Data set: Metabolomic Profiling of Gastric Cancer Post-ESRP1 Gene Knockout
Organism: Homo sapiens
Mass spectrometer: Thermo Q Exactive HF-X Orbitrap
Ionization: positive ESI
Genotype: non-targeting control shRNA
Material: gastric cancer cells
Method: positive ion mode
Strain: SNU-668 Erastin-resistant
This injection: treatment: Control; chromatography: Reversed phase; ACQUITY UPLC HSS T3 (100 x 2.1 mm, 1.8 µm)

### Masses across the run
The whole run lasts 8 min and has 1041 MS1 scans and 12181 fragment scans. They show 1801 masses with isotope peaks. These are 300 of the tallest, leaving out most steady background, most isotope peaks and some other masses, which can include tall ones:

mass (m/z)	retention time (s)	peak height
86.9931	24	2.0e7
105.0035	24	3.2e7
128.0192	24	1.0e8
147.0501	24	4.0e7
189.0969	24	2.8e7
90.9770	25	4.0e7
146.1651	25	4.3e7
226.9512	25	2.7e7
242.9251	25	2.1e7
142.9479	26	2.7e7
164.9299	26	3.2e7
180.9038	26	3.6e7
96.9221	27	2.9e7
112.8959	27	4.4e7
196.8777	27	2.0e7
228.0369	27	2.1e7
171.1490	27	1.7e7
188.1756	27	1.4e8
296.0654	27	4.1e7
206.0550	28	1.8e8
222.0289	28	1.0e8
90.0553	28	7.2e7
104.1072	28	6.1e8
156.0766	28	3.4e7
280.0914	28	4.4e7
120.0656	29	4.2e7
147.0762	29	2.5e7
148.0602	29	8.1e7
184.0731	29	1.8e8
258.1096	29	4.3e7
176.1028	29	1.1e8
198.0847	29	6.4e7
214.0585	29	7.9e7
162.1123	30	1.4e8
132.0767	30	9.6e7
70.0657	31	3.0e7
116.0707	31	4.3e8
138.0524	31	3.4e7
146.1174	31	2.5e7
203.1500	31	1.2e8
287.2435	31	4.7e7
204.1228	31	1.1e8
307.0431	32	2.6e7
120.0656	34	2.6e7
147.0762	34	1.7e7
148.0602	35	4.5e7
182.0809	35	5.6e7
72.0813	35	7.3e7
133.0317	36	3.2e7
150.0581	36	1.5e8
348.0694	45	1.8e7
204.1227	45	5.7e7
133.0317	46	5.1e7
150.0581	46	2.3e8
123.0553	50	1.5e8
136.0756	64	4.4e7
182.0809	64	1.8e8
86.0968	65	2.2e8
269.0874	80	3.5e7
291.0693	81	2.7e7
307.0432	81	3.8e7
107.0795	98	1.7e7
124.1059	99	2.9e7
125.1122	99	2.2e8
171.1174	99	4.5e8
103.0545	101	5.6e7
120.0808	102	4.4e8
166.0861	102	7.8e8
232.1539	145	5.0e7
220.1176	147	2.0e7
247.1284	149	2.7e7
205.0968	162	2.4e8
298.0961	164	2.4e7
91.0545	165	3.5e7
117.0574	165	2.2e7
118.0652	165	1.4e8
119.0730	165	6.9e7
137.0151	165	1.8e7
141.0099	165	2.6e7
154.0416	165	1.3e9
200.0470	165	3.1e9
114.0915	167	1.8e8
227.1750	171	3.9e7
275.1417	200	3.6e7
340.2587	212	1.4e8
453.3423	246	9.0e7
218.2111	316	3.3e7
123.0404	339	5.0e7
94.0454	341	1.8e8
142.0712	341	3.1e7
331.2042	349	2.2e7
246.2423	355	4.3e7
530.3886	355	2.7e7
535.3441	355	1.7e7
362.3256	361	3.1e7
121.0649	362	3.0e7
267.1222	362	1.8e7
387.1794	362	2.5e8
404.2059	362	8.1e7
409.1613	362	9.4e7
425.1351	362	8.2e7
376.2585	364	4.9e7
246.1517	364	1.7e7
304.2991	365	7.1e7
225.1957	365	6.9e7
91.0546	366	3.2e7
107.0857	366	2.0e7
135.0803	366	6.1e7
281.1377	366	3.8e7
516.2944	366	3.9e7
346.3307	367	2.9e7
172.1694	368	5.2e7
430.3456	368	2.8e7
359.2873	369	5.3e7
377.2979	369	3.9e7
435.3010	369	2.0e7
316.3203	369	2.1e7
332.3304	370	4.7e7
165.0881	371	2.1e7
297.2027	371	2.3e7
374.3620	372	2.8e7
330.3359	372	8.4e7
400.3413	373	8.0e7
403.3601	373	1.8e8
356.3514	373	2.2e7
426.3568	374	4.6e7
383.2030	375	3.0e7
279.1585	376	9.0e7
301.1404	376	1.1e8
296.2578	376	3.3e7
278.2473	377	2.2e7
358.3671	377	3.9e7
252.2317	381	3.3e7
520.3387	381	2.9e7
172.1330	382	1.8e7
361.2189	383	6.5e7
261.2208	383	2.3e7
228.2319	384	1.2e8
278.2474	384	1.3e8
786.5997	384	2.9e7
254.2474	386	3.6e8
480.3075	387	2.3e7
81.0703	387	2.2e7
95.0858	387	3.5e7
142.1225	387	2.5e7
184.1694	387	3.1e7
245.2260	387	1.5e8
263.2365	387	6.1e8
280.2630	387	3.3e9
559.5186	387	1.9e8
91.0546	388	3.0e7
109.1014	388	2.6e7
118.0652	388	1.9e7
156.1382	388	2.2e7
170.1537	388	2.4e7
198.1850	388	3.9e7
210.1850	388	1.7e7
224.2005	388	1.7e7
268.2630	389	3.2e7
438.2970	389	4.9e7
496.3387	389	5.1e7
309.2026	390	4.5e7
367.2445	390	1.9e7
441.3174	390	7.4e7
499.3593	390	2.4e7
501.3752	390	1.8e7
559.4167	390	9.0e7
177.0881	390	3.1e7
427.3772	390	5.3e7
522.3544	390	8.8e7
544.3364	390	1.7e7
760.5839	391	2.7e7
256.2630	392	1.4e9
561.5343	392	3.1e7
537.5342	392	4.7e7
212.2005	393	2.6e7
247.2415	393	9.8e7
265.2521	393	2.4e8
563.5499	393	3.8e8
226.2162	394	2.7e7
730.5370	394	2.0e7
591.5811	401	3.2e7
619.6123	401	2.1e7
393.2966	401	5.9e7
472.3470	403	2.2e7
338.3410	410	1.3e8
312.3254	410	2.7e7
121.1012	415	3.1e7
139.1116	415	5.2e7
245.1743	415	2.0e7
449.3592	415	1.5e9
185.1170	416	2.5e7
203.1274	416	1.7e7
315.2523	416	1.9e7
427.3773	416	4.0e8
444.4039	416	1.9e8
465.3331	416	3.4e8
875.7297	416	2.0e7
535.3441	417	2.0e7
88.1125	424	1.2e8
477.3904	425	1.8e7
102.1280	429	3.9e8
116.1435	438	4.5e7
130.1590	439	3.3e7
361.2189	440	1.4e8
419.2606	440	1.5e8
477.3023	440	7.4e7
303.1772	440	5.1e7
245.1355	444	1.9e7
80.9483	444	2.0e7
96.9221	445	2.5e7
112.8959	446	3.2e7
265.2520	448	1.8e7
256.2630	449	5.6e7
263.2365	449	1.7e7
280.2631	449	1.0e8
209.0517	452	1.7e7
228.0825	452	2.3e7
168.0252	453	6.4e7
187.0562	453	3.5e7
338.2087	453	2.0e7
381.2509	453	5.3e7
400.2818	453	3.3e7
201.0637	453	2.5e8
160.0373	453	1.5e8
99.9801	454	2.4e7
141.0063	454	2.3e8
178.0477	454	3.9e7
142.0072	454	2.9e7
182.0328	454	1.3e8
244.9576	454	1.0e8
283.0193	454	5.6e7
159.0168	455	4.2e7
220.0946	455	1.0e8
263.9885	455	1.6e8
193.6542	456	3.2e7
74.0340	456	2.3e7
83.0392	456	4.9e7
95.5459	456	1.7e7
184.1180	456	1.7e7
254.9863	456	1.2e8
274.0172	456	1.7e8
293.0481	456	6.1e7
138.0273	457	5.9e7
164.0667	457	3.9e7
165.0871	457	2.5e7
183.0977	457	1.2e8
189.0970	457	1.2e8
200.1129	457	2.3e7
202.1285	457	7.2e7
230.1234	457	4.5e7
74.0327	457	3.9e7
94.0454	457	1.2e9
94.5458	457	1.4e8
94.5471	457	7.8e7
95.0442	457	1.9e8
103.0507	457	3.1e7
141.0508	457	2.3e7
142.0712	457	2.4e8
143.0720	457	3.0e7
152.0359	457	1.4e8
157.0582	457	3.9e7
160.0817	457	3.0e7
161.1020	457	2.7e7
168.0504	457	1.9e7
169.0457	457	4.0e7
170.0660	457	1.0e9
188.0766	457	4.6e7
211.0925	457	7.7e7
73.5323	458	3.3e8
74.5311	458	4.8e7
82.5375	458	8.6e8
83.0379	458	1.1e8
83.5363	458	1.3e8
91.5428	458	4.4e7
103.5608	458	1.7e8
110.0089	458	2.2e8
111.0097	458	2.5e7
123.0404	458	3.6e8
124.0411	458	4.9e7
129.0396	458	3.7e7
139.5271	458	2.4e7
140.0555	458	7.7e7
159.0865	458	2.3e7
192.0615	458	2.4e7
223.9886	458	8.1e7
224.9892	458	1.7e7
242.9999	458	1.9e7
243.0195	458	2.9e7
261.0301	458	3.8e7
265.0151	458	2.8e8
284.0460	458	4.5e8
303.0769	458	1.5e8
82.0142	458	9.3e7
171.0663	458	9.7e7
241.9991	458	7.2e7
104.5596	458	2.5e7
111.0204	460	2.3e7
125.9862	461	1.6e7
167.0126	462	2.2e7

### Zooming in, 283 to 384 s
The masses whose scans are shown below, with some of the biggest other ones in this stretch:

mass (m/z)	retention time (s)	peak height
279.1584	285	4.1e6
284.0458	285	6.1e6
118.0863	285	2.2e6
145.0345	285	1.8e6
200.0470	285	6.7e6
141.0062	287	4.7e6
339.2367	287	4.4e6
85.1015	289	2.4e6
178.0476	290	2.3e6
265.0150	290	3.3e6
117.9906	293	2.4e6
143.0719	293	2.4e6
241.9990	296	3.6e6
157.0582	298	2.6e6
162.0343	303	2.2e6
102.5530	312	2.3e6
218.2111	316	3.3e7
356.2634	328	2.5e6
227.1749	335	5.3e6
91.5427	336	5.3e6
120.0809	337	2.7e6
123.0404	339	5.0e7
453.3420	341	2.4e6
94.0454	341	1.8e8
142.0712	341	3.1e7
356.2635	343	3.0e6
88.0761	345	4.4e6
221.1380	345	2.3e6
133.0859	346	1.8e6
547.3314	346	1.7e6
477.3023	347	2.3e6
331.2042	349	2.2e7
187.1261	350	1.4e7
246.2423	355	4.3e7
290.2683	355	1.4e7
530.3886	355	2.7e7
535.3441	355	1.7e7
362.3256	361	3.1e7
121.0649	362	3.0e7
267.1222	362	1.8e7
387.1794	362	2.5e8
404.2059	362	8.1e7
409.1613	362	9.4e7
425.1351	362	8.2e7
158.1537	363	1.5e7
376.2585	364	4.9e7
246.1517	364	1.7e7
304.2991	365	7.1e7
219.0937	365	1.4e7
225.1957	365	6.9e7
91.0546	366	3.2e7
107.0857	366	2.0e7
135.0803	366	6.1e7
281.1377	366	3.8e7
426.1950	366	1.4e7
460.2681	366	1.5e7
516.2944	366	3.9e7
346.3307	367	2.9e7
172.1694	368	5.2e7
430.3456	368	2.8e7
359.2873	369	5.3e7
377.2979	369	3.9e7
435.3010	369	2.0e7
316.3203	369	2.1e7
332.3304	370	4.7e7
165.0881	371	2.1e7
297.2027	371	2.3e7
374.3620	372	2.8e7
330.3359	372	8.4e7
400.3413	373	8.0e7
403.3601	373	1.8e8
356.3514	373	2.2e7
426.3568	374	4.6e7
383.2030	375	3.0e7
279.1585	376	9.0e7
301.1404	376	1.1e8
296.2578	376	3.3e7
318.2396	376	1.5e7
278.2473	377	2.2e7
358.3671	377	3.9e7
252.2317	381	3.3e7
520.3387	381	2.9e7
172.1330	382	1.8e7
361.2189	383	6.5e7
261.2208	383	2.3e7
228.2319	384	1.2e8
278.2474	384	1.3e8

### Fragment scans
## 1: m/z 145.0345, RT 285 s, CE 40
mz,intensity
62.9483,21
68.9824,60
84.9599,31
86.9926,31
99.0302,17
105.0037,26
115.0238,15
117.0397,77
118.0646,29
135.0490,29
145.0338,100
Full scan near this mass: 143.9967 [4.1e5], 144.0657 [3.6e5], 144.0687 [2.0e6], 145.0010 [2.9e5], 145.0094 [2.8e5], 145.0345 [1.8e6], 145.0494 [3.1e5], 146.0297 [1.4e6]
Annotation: Likely magnesium adduct ion: MgC4H9O4+. (p = 0.53)

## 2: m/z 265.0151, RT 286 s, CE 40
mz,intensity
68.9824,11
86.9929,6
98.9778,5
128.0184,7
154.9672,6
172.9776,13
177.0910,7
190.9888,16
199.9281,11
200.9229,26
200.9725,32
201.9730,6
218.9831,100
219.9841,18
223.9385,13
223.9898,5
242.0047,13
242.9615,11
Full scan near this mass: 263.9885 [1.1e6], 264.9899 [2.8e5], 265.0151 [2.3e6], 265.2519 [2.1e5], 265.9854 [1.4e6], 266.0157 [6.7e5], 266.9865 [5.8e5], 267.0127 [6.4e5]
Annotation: Likely inorganic or metal-containing ion. (p = 0.80)

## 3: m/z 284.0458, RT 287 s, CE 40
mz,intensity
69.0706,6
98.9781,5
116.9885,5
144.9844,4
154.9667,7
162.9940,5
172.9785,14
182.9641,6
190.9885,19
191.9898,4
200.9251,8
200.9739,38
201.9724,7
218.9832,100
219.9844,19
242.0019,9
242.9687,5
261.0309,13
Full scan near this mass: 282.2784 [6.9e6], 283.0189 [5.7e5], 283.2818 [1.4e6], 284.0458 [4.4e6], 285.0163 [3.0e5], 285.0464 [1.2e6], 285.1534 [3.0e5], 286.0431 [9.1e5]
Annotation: Likely inorganic or metal-containing ion. (p = 0.80)

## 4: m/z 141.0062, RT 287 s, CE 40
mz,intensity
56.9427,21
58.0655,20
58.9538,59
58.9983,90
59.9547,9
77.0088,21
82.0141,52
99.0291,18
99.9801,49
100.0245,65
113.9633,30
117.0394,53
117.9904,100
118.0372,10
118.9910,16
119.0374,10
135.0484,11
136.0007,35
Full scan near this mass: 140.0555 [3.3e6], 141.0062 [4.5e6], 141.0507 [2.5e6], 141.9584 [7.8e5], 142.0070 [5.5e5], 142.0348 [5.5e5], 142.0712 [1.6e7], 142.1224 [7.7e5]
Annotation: Likely magnesium adduct ion: MgC4H6N2Cl+. (p = 0.73)

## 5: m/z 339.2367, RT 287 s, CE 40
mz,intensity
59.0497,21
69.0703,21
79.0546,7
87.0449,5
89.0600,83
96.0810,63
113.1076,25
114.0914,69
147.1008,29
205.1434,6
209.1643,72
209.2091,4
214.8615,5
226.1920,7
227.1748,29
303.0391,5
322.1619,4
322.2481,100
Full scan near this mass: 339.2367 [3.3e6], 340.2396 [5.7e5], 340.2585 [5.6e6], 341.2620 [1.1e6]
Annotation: Ion formula probably C16H35O7+. Another ion of the same compound would help confirm this. Much of the strong signal is not assigned to this ion.

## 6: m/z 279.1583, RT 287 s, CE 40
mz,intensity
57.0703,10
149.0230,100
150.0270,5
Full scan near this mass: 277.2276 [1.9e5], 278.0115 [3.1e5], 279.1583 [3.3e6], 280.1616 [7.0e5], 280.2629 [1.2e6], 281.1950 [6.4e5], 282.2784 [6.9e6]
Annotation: [M+H]+ of C16H22O4; a weak lead is Dibutyl phthalate, CCCCOC(=O)c1ccccc1C(=O)OCCCC or something close to it. (p = 0.56).
Assigned peaks:
57.0703 = C4H9+
149.0230 = C8H5O3+ (C8H18O lost)

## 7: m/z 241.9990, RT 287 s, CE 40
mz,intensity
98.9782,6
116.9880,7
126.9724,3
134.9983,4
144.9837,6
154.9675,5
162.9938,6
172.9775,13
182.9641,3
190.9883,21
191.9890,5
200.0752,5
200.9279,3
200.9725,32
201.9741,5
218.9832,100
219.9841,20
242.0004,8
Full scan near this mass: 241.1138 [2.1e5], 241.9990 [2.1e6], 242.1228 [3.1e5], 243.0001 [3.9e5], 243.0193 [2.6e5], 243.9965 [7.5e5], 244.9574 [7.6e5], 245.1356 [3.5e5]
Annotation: Likely inorganic or metal-containing ion. (p = 0.80)

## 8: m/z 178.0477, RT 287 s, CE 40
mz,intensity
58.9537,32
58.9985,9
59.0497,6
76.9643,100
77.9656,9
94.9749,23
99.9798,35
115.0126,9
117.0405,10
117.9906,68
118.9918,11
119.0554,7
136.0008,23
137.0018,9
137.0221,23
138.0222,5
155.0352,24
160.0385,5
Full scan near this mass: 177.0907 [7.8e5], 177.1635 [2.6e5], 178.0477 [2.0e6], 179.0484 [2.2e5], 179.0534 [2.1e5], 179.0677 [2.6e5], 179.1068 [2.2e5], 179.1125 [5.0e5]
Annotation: Losses from the precursor: C3H6 to 136.0008. By mass alone: 59.0497 C3H7O+.

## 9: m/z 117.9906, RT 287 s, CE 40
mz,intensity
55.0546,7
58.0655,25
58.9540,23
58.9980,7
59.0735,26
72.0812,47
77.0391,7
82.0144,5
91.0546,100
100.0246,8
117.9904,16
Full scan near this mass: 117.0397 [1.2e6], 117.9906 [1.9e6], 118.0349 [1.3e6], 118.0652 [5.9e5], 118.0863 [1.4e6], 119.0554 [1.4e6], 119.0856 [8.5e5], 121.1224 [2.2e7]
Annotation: Unassigned. The spectrum may be mixed.

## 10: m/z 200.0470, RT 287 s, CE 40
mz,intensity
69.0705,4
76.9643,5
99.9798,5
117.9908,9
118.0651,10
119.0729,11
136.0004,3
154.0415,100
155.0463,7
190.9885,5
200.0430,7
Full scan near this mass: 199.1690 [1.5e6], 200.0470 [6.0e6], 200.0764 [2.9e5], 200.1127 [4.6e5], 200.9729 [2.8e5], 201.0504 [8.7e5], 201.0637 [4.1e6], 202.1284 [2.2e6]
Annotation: [M+H]+ of C9H10ClNO2; best candidate, uncertain: Fenclonine, NC(Cc1ccc(Cl)cc1)C(=O)O. (p = 0.54).
Assigned peaks:
118.0651 = C8H8N+ (CH3ClO2 lost)
119.0729 = C8H9N+•
154.0415 = C8H9ClN+ (CH2O2 lost)
Ranked candidates for C9H10ClNO2 [M+H]+:
Fenclonine, NC(Cc1ccc(Cl)cc1)C(=O)O, p=0.54
2-Chloro-phenylalanine, NC(Cc1ccccc1Cl)C(=O)O, p=0.07
3-chloro-phenylalanine, NC(Cc1cccc(Cl)c1)C(=O)O, p=0.05
not listed, p=0.34

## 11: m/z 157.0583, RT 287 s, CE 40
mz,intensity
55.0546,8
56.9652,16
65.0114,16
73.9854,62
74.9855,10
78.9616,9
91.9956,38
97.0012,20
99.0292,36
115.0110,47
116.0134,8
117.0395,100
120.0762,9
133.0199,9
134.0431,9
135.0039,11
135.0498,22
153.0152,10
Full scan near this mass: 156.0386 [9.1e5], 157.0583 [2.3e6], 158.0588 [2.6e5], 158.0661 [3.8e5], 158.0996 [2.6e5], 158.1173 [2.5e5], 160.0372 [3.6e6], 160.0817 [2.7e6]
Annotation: Likely magnesium adduct ion: MgC5H11NO3+. (p = 0.92)

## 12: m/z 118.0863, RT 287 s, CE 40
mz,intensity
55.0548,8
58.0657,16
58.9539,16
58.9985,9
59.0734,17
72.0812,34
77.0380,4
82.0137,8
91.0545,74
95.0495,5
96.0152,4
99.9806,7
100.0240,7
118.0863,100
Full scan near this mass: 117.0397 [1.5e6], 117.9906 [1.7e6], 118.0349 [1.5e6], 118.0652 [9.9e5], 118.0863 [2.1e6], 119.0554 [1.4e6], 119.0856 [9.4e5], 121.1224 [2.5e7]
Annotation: Ion formula C5H12NO2+; adduct and structure open. The spectrum may be mixed.

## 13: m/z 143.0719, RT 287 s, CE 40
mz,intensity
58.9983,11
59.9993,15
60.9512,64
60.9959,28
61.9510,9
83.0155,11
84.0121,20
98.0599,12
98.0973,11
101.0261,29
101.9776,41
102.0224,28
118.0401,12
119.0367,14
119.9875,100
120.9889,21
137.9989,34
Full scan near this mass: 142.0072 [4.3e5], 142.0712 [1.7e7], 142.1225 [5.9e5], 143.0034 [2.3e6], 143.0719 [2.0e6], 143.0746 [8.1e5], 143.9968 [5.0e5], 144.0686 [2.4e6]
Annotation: Not annotated. The spectrum may be mixed.

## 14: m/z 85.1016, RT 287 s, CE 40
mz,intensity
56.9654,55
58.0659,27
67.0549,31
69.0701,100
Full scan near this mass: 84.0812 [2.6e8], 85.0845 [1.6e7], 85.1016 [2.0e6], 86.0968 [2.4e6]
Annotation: Ion formula probably C6H13+. The spectrum may be mixed.

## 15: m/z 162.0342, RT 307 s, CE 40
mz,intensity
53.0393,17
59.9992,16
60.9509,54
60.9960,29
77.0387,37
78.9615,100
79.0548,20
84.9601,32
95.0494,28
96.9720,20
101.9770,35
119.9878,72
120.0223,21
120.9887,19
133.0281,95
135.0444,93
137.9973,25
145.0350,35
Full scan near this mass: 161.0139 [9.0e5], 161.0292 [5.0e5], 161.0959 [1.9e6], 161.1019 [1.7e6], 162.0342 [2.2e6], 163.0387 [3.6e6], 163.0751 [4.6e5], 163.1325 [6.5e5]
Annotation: Losses from the precursor: C3H6 to 119.9878.

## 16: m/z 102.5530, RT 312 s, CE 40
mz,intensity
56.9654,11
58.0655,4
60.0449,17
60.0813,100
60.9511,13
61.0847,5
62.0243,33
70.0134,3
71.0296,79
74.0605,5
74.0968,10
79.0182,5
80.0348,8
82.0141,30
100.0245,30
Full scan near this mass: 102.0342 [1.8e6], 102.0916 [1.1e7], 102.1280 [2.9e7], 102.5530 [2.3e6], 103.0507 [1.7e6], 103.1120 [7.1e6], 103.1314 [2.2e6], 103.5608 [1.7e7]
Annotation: No annotation. The spectrum may be mixed.

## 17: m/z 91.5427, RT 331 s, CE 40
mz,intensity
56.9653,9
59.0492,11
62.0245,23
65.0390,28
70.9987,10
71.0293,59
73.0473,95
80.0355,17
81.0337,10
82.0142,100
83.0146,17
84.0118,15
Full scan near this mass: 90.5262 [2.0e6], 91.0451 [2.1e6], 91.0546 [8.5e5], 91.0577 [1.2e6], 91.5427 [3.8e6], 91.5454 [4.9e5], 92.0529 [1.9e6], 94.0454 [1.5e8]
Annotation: No confident match or formula. The spectrum may be mixed.

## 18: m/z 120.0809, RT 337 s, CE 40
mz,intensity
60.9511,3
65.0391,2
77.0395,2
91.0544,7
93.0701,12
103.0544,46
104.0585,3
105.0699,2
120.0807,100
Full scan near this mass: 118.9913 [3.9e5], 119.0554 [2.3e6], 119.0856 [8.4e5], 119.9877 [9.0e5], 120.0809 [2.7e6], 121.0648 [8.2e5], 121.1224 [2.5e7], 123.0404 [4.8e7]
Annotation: Ion formula C8H10N+; adduct and structure open. (p = 1.00).
Assigned peaks:
65.0391 = C5H5+ (C3H5N lost)
77.0395 = C6H5+ (C2H5N lost)
91.0544 = C7H7+ (CH3N lost)
93.0701 = C7H9+ (HCN lost)
103.0544 = C8H7+ (NH3 lost)
120.0807 = precursor

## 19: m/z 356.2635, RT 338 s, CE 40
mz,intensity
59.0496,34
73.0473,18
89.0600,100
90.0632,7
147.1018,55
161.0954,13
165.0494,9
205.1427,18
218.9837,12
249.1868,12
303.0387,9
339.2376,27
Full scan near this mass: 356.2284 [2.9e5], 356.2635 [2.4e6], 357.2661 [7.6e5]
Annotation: C16H38NO7+; most likely C16H34O7 as [M+NH4]+. No structure assigned. (p = 0.93). Likely class: Organooxygen compounds.
Assigned peaks:
59.0496 = C3H7O+
89.0600 = C4H9O2+
147.1018 = C7H15O3+
161.0954 = C11H13O+
339.2376 = C16H35O7+ (NH3 lost)
Ranked candidates for C16H34O7 [M+NH4]+:
CC(O)COC(C)COC(C)COC(C)COCCOCCO, p=0.11
CC(CO)OCC(C)OCC(C)OCC(C)OCCOCCO (in silico), p=0.04
not listed, p=0.85

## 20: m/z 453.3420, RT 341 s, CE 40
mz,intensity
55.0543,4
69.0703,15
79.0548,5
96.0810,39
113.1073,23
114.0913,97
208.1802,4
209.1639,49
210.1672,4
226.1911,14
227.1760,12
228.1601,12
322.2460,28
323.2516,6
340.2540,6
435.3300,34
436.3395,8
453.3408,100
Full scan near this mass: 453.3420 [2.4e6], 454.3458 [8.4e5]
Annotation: Formula candidates: C19H46ClN8O2+, score 0.74. The first would be C19H45ClN8O2 as [M+H]+. Assuming C19H46ClN8O2+: assigned product ions: 227.1760 C12H23N2O2+, 226.1911 C12H24N3O+, 208.1802 C12H22N3+, 114.0913 C6H12NO+, 113.1073 C6H13N2+, 96.0810 C6H10N+, 79.0548 C6H7+, 69.0703 C5H9+, 55.0543 C4H7+.

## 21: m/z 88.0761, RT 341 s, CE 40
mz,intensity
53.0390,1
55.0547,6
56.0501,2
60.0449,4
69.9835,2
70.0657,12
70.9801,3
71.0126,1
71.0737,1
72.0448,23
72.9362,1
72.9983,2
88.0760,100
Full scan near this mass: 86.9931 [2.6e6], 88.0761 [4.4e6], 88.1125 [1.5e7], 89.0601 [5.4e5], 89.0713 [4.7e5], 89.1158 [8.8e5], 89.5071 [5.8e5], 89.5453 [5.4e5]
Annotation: Ion formula C4H10NO+; adduct and structure open. (p = 0.92).
Assigned peaks:
53.0390 = C4H5+ (H2O + NH3 lost)
56.0501 = C3H6N+ (CH4O lost)
60.0449 = C2H6NO+ (C2H4 lost)
70.0657 = C4H8N+ (H2O lost)
72.0448 = C3H6NO+ (CH4 lost)
88.0760 = precursor
Ranked candidates for C4H9NO [M+H]+:
Isobutyramide, CC(C)C(N)=O, p=0.34
Dimethylacetamide, CC(=O)N(C)C, p=0.17
Butyramide, CCCC(N)=O, p=0.13
2-amino-2-methylcyclopropan-1-ol, CC1(N)CC1O, p=0.04
butanal oxime, CCCC=NO, p=0.04
not listed, p=0.28

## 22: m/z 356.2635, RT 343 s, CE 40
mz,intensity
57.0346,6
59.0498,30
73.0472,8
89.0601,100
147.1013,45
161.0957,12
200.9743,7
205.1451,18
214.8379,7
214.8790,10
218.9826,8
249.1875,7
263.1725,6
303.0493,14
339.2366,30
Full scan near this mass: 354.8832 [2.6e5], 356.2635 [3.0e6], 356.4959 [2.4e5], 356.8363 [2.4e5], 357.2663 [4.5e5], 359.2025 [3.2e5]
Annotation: C16H38NO7+; most likely C16H34O7 as [M+NH4]+. No structure assigned. (p = 0.92). Likely class: Organooxygen compounds.
Assigned peaks:
59.0498 = C3H7O+
89.0601 = C4H9O2+
147.1013 = C7H15O3+
161.0957 = C11H13O+
Ranked candidates for C16H34O7 [M+NH4]+:
CC(O)COC(C)COC(C)COC(C)COCCOCCO, p=0.11
CC(CO)OCC(C)OCC(C)OCC(C)OCCOCCO (in silico), p=0.04
not listed, p=0.85

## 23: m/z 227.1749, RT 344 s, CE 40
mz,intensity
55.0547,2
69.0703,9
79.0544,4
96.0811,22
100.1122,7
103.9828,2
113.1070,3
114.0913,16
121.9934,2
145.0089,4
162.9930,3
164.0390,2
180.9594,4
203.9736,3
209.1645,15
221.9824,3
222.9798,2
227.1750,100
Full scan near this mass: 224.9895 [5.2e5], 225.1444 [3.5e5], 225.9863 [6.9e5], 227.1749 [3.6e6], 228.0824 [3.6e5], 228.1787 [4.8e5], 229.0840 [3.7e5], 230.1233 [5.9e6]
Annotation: Ion formula C12H23N2O2+; adduct and structure open. (p = 0.99).
Assigned peaks:
55.0547 = C4H7+ (C8H16N2O2 lost)
69.0703 = C5H9+ (C7H14N2O2 lost)
79.0544 = C6H7+ (C6H16N2O2 lost)
96.0811 = C6H10N+ (C6H13NO2 lost)
100.1122 = C6H14N+ (C6H9NO2 lost)
113.1070 = C6H13N2+ (C6H10O2 lost)
114.0913 = C6H12NO+ (C6H11NO lost)
209.1645 = C12H21N2O+ (H2O lost)
227.1750 = precursor

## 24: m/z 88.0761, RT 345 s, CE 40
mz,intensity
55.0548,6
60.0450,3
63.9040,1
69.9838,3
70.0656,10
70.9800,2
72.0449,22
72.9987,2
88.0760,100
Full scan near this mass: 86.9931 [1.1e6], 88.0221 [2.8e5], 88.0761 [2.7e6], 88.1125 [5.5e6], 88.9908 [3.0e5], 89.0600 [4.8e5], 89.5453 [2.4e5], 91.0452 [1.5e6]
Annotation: Ion formula C4H10NO+; adduct and structure open. (p = 0.92).
Assigned peaks:
60.0450 = C2H6NO+ (C2H4 lost)
70.0656 = C4H8N+ (H2O lost)
72.0449 = C3H6NO+ (CH4 lost)
88.0760 = precursor
Ranked candidates for C4H9NO [M+H]+:
Isobutyramide, CC(C)C(N)=O, p=0.34
Dimethylacetamide, CC(=O)N(C)C, p=0.17
Butyramide, CCCC(N)=O, p=0.13
2-amino-2-methylcyclopropan-1-ol, CC1(N)CC1O, p=0.04
butanal oxime, CCCC=NO, p=0.04
not listed, p=0.28

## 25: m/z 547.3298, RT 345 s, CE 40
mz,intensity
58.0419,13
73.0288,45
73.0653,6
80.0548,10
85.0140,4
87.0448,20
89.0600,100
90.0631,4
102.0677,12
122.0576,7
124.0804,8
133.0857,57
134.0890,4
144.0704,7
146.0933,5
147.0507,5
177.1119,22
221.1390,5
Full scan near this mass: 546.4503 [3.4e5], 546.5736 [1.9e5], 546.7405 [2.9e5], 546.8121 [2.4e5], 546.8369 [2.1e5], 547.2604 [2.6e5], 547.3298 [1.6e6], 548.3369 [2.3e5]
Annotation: By mass alone: 133.0857 C6H13O3+, 89.0600 C4H9O2+, 73.0653 C4H9O+, 73.0288 C3H5O2+. Formula candidates: C24H51O13+, score 0.11.

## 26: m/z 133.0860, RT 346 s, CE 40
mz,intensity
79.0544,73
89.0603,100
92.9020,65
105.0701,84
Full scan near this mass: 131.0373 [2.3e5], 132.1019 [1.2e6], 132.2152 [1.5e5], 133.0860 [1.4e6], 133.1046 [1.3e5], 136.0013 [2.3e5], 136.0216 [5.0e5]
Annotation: Ion formula C6H13O3+; adduct and structure open. May be an in-source fragment. (p = 0.92).
Assigned peaks:
79.0544 = C6H7+ (3 H2O lost)
89.0603 = C4H9O2+ (C2H4O lost)

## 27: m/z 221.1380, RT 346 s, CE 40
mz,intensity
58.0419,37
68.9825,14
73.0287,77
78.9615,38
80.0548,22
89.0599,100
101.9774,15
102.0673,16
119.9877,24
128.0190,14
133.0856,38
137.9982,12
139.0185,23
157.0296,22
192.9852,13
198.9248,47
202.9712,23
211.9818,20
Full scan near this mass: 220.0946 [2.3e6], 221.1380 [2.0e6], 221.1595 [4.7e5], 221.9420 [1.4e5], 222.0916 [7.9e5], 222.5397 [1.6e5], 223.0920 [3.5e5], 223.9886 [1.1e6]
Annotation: C10H21O5+; most likely C10H20O5 as [M+H]+. No structure assigned.

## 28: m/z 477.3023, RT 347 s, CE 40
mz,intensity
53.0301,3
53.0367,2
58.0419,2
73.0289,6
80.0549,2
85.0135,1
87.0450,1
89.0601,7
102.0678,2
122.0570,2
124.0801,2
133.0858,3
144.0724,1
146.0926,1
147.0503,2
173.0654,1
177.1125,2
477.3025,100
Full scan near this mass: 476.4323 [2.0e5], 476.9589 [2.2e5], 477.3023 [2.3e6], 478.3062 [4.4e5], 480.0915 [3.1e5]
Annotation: C22H46NaO9+; most likely C22H46O9 as [M+Na]+. No structure assigned. (p = 0.91). Likely class: Organooxygen compounds. Another ion of the same compound would help confirm this.
Assigned peaks:
73.0289 = C3H5O2+
87.0450 = C4H7O2+
89.0601 = C4H9O2+
133.0858 = C6H13O3+
177.1125 = C8H17O4+
477.3025 = precursor

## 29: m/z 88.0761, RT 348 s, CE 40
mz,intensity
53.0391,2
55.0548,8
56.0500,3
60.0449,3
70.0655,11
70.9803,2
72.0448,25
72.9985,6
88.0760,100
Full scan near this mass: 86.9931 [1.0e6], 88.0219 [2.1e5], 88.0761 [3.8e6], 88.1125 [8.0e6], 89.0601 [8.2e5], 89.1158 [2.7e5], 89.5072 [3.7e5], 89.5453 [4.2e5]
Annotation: Ion formula C4H10NO+; adduct and structure open. (p = 0.92).
Assigned peaks:
53.0391 = C4H5+ (H2O + NH3 lost)
56.0500 = C3H6N+ (CH4O lost)
60.0449 = C2H6NO+ (C2H4 lost)
70.0655 = C4H8N+ (H2O lost)
72.0448 = C3H6NO+ (CH4 lost)
88.0760 = precursor
Ranked candidates for C4H9NO [M+H]+:
Isobutyramide, CC(C)C(N)=O, p=0.34
Dimethylacetamide, CC(=O)N(C)C, p=0.17
Butyramide, CCCC(N)=O, p=0.13
2-amino-2-methylcyclopropan-1-ol, CC1(N)CC1O, p=0.04
butanal oxime, CCCC=NO, p=0.04
not listed, p=0.28

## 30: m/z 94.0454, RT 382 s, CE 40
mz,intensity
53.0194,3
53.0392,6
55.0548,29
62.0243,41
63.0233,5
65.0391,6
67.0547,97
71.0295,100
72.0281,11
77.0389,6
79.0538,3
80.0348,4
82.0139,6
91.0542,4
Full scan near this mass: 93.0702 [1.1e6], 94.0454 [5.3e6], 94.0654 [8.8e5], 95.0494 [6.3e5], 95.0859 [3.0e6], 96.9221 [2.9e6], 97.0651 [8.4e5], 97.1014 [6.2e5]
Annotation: Not annotated.

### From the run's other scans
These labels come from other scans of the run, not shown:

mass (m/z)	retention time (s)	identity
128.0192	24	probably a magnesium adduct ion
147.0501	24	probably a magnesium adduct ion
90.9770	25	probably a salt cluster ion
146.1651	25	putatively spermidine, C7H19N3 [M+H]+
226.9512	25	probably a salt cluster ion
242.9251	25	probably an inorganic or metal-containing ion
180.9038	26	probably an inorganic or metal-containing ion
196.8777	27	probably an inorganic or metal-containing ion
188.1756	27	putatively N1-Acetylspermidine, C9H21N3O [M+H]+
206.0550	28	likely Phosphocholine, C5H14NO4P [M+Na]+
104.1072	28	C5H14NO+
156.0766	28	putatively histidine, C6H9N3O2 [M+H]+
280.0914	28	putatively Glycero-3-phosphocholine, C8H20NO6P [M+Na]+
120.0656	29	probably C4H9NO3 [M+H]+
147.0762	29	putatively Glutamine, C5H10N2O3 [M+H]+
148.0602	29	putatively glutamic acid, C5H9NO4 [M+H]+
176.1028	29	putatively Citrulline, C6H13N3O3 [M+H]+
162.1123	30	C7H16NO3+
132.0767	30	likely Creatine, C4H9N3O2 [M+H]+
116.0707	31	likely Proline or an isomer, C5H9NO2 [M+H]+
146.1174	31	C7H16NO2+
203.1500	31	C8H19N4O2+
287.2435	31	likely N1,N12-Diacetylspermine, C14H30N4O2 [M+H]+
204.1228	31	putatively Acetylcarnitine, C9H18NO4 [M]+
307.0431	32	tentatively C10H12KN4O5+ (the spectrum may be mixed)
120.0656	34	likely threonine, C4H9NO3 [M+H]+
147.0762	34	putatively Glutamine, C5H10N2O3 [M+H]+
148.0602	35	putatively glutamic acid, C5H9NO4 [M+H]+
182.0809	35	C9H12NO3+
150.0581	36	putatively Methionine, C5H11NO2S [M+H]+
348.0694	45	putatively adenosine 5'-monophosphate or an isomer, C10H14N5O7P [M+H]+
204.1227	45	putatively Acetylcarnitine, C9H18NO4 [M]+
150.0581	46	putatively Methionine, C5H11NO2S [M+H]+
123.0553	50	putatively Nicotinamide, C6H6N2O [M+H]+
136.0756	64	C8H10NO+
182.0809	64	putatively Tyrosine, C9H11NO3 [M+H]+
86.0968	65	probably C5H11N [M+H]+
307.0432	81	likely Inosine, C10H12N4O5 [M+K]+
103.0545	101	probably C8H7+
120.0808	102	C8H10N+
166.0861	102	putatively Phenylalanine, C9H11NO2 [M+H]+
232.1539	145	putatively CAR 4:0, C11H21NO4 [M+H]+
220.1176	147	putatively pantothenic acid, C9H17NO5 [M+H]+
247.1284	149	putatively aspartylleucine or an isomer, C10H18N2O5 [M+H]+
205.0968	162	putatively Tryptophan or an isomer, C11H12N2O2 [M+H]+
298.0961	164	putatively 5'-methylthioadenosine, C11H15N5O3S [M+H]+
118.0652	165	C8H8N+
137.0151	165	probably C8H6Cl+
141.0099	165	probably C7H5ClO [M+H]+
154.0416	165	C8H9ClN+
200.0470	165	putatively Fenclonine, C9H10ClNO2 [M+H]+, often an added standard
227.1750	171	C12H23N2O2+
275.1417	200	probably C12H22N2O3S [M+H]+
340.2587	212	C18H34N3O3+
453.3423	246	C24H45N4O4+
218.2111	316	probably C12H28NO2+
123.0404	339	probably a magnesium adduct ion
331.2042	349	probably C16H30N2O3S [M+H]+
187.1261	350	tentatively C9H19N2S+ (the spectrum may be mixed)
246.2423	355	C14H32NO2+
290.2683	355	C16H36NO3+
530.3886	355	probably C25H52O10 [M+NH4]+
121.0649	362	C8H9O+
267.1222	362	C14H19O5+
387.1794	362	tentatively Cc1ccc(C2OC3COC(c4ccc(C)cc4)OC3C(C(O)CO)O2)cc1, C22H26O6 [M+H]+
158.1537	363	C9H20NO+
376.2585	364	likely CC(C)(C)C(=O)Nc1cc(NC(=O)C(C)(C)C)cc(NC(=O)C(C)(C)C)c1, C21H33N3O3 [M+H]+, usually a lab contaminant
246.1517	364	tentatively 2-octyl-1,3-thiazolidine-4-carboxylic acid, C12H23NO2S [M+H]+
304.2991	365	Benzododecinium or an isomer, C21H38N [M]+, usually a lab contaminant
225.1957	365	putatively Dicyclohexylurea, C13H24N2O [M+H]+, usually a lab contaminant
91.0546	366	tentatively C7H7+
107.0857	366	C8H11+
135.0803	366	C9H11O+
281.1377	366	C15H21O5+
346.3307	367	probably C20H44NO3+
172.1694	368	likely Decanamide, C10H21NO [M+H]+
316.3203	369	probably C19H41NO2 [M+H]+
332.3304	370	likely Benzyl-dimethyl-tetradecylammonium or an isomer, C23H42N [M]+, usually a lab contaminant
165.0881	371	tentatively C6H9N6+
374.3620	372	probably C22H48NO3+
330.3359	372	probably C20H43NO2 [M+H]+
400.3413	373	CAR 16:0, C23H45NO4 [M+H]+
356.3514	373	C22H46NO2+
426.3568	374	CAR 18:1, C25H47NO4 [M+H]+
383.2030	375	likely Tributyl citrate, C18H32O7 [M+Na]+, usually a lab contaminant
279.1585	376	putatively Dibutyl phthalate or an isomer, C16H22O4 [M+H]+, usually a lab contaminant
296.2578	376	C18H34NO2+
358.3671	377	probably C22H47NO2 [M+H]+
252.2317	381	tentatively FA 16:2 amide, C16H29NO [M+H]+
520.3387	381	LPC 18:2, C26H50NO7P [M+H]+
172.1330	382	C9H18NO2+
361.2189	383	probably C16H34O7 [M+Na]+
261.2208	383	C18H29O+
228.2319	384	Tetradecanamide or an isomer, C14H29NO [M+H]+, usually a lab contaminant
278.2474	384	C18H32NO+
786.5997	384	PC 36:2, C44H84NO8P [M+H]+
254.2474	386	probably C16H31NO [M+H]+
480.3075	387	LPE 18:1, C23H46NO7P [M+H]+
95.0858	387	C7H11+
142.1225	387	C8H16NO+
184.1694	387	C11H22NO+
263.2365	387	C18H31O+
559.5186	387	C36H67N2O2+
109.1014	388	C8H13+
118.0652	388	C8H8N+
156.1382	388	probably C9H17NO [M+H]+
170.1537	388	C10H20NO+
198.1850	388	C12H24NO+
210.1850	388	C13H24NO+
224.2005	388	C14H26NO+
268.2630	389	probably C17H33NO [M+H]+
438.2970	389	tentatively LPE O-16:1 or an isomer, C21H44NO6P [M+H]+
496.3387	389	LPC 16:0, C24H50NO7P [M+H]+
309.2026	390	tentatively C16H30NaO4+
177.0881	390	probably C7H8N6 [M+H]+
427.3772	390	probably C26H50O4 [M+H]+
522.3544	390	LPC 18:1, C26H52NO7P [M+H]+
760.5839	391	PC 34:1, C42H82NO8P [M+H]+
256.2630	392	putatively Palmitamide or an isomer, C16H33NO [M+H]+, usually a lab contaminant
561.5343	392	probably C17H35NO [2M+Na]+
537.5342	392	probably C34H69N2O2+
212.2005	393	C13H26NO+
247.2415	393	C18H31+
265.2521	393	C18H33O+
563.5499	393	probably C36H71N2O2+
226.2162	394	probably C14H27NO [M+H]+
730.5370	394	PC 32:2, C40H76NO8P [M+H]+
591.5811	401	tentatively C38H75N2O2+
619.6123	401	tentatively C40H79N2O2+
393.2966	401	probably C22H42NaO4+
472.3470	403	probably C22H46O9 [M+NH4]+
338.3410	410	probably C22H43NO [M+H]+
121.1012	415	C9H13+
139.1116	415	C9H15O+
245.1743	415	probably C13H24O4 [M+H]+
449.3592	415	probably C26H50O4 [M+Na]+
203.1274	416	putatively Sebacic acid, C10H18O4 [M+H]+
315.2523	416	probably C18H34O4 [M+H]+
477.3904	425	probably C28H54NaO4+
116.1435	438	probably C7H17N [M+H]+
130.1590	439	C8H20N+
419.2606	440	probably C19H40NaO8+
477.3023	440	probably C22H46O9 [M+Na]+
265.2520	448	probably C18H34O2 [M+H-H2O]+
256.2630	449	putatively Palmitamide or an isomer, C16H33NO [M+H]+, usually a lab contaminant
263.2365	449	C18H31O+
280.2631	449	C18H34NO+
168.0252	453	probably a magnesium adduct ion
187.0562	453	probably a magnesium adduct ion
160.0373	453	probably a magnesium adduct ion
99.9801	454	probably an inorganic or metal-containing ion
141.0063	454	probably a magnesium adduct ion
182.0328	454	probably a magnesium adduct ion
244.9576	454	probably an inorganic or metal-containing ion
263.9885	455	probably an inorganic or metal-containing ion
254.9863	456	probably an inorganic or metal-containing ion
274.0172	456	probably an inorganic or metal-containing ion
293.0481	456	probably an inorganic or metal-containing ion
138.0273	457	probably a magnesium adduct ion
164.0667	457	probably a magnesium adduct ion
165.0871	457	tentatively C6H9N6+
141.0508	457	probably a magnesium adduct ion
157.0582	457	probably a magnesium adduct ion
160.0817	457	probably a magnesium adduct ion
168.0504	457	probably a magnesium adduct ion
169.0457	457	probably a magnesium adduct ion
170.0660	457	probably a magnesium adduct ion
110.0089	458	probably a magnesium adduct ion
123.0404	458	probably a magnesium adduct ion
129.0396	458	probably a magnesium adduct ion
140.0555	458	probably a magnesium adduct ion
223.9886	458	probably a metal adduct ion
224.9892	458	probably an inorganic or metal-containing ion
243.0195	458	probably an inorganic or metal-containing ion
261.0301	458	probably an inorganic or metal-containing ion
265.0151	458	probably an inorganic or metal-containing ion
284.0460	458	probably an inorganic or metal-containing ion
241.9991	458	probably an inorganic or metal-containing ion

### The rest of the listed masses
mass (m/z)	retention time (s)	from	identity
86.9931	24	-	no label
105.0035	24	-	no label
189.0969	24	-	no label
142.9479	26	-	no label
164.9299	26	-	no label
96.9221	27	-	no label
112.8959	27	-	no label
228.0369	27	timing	probably [M+2Na-H]+ of the molecule that gives 206.0550 (likely Phosphocholine)
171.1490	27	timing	probably [M+H-NH3]+ of the molecule that gives 188.1756 (putatively N1-Acetylspermidine)
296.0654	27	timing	probably [M+K]+ of the molecule that gives 280.0914 (putatively Glycero-3-phosphocholine)
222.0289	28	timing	probably [M+K]+ of the molecule that gives 206.0550 (likely Phosphocholine)
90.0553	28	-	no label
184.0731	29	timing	probably [M+H]+ of the molecule that gives 206.0550 (likely Phosphocholine)
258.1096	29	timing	probably [M+H]+ of the molecule that gives 280.0914 (putatively Glycero-3-phosphocholine)
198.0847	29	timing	probably [M+Na]+ of the molecule that gives 176.1028 (putatively Citrulline)
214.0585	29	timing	probably [M+K]+ of the molecule that gives 176.1028 (putatively Citrulline)
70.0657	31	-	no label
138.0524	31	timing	probably [M+Na]+ of the molecule that gives 116.0707 (likely Proline or an isomer)
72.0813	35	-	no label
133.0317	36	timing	probably [M+H-NH3]+ of the molecule that gives 150.0581 (putatively Methionine)
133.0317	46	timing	probably [M+H-NH3]+ of the molecule that gives 150.0581 (putatively Methionine)
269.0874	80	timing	probably [M+H]+ of the molecule that gives 307.0432 (likely Inosine)
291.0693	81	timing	probably [M+Na]+ of the molecule that gives 307.0432 (likely Inosine)
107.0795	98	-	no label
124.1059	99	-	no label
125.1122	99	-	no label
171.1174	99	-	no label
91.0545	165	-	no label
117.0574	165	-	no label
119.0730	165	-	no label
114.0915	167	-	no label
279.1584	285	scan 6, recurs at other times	tentatively Dibutyl phthalate or an isomer, C16H22O4 [M+H]+, usually a lab contaminant (perhaps background, or a peak's tail)
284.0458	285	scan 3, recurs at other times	probably an inorganic or metal-containing ion (perhaps background, or a peak's tail)
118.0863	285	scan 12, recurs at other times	probably C5H12NO2+ (the spectrum may be mixed) (perhaps background, or a peak's tail)
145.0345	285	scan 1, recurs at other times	probably a magnesium adduct ion (perhaps background, or a peak's tail)
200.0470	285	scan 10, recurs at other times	tentatively Fenclonine, C9H10ClNO2 [M+H]+, often an added standard (perhaps background, or a peak's tail)
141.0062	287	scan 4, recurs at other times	probably a magnesium adduct ion (perhaps background, or a peak's tail)
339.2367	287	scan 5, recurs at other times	tentatively C16H35O7+ (the spectrum may be mixed) (perhaps background, or a peak's tail)
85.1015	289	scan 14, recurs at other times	tentatively C6H13+ (the spectrum may be mixed) (perhaps background, or a peak's tail)
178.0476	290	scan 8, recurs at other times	no label (perhaps background, or a peak's tail)
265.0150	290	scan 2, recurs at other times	probably an inorganic or metal-containing ion (perhaps background, or a peak's tail)
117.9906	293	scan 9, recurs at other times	no label (perhaps background, or a peak's tail)
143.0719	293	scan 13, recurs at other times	no label (perhaps background, or a peak's tail)
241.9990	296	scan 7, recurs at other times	probably an inorganic or metal-containing ion (perhaps background, or a peak's tail)
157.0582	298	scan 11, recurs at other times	probably a magnesium adduct ion (perhaps background, or a peak's tail)
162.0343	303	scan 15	no label
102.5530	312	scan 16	no label
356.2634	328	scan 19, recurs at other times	probably C16H34O7 [M+NH4]+ (perhaps background, or a peak's tail)
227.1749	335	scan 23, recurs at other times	C12H23N2O2+ (perhaps background, or a peak's tail)
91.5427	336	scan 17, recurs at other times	no label (perhaps background, or a peak's tail)
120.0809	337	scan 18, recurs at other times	C8H10N+ (perhaps background, or a peak's tail)
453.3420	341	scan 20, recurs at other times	no label (perhaps background, or a peak's tail)
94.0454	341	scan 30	no label
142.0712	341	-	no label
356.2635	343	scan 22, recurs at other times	probably C16H34O7 [M+NH4]+ (perhaps background, or a peak's tail)
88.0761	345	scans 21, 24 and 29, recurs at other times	C4H10NO+ (perhaps background, or a peak's tail)
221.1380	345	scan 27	probably C10H20O5 [M+H]+
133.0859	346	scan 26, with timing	C6H13O3+, probably an in-source fragment of the molecule that gives 221.1380 (C10H20O5)
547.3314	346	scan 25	no label
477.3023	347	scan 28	probably C22H46O9 [M+Na]+
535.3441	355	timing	probably [M+Na]+ of the molecule that gives 530.3886 (C25H52O10)
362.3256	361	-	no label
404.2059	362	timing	probably [M+NH4]+ of the molecule that gives 387.1794 (C22H26O6)
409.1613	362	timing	probably [M+Na]+ of the molecule that gives 387.1794 (C22H26O6)
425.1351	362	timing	probably [M+K]+ of the molecule that gives 387.1794 (C22H26O6)
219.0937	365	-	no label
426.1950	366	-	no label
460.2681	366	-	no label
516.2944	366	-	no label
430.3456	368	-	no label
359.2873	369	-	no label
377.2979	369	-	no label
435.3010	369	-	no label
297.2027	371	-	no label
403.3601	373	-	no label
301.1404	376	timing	probably [M+Na]+ of the molecule that gives 279.1585 (putatively Dibutyl phthalate or an isomer), usually a lab contaminant
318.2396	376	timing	probably [M+Na]+ of the molecule that gives 296.2578 (C18H33NO2)
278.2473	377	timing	probably [M+H-H2O]+ of the molecule that gives 296.2578 (C18H33NO2)
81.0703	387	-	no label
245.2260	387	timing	probably [M+H-H2O]+ of the molecule that gives 263.2365 (C18H30O)
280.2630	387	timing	probably [M+NH4]+ of the molecule that gives 263.2365 (C18H30O)
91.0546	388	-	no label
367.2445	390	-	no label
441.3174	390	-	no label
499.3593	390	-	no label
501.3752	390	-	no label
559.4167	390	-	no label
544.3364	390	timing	probably [M+Na]+ of the molecule that gives 522.3544 (LPC 18:1)
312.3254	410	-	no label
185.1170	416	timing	probably [M+H-H2O]+ of the molecule that gives 203.1274 (putatively Sebacic acid)
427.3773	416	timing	probably [M+H]+ of the molecule that gives 449.3592 (C26H50O4)
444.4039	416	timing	probably [M+NH4]+ of the molecule that gives 449.3592 (C26H50O4)
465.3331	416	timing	probably [M+K]+ of the molecule that gives 449.3592 (C26H50O4)
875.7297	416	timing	probably [2M+Na]+ of the molecule that gives 449.3592 (C26H50O4)
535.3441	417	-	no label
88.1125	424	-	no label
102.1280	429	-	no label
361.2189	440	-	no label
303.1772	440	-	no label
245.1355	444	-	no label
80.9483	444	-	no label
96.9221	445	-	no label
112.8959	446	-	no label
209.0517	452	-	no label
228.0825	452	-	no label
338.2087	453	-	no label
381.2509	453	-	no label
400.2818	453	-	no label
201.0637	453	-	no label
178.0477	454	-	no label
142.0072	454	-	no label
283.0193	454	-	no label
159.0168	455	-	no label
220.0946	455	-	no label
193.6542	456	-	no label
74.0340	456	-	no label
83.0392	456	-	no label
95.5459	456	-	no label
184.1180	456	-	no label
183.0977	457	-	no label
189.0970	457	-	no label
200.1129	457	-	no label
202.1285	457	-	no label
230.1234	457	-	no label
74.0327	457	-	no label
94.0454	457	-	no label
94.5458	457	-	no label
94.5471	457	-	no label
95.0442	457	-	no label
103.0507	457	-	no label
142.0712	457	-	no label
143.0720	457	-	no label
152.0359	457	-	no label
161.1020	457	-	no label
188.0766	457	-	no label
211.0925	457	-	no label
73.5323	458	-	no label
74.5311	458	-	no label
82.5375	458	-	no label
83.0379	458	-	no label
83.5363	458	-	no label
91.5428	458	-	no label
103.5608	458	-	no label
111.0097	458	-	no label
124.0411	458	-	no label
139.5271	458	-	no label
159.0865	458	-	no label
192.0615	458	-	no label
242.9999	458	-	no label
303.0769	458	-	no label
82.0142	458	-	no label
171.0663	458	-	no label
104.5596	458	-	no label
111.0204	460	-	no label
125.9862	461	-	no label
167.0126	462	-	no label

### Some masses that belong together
- At 27 s, 2 masses probably come from one molecule, putatively N1-Acetylspermidine (C9H21N3O): 188.1756 [M+H]+ and 171.1490 [M+H-NH3]+.
- At 28 s, 4 masses probably come from one molecule, likely Phosphocholine (C5H14NO4P): 206.0550 [M+Na]+, 184.0731 [M+H]+, 222.0289 [M+K]+ and 228.0369 [M+2Na-H]+.
- At 28 s, 3 masses probably come from one molecule, putatively Glycero-3-phosphocholine (C8H20NO6P): 280.0914 [M+Na]+, 258.1096 [M+H]+ and 296.0654 [M+K]+.
- At 29 s, 3 masses probably come from one molecule, putatively Citrulline (C6H13N3O3): 176.1028 [M+H]+, 198.0847 [M+Na]+ and 214.0585 [M+K]+.
- At 31 s, 2 masses probably come from one molecule, likely Proline or an isomer (C5H9NO2): 116.0707 [M+H]+ and 138.0524 [M+Na]+.
- At 36 s, 2 masses probably come from one molecule, putatively Methionine (C5H11NO2S): 150.0581 [M+H]+ and 133.0317 [M+H-NH3]+.
- At 46 s, 2 masses probably come from one molecule, putatively Methionine (C5H11NO2S): 150.0581 [M+H]+ and 133.0317 [M+H-NH3]+.
- At 81 s, 3 masses probably come from one molecule, likely Inosine (C10H12N4O5): 307.0432 [M+K]+, 269.0874 [M+H]+ and 291.0693 [M+Na]+.
- At 345 s, 2 masses probably come from one molecule, C10H20O5: 221.1380 [M+H]+ and 133.0859 fragment.
- At 355 s, 2 masses probably come from one molecule, C25H52O10: 530.3886 [M+NH4]+ and 535.3441 [M+Na]+.
- At 362 s, 4 masses probably come from one molecule, tentatively Cc1ccc(C2OC3COC(c4ccc(C)cc4)OC3C(C(O)CO)O2)cc1 (C22H26O6): 387.1794 [M+H]+, 409.1613 [M+Na]+, 404.2059 [M+NH4]+ and 425.1351 [M+K]+.
- At 376 s, 2 masses probably come from one molecule, putatively Dibutyl phthalate or an isomer (C16H22O4), usually a lab contaminant: 279.1585 [M+H]+ and 301.1404 [M+Na]+.
- At 376 s, 3 masses probably come from one molecule, C18H33NO2: 296.2578 [M+H]+, 318.2396 [M+Na]+ and 278.2473 [M+H-H2O]+.
- At 387 s, 3 masses probably come from one molecule, C18H30O: 263.2365 [M+H]+, 280.2630 [M+NH4]+ and 245.2260 [M+H-H2O]+.
- At 390 s, 2 masses probably come from one molecule, LPC 18:1 (C26H52NO7P): 522.3544 [M+H]+ and 544.3364 [M+Na]+.
- At 415 s, 5 masses probably come from one molecule, C26H50O4: 449.3592 [M+Na]+, 427.3773 [M+H]+, 444.4039 [M+NH4]+, 465.3331 [M+K]+ and 875.7297 [2M+Na]+.
- At 416 s, 2 masses probably come from one molecule, putatively Sebacic acid (C10H18O4): 203.1274 [M+H]+ and 185.1170 [M+H-H2O]+.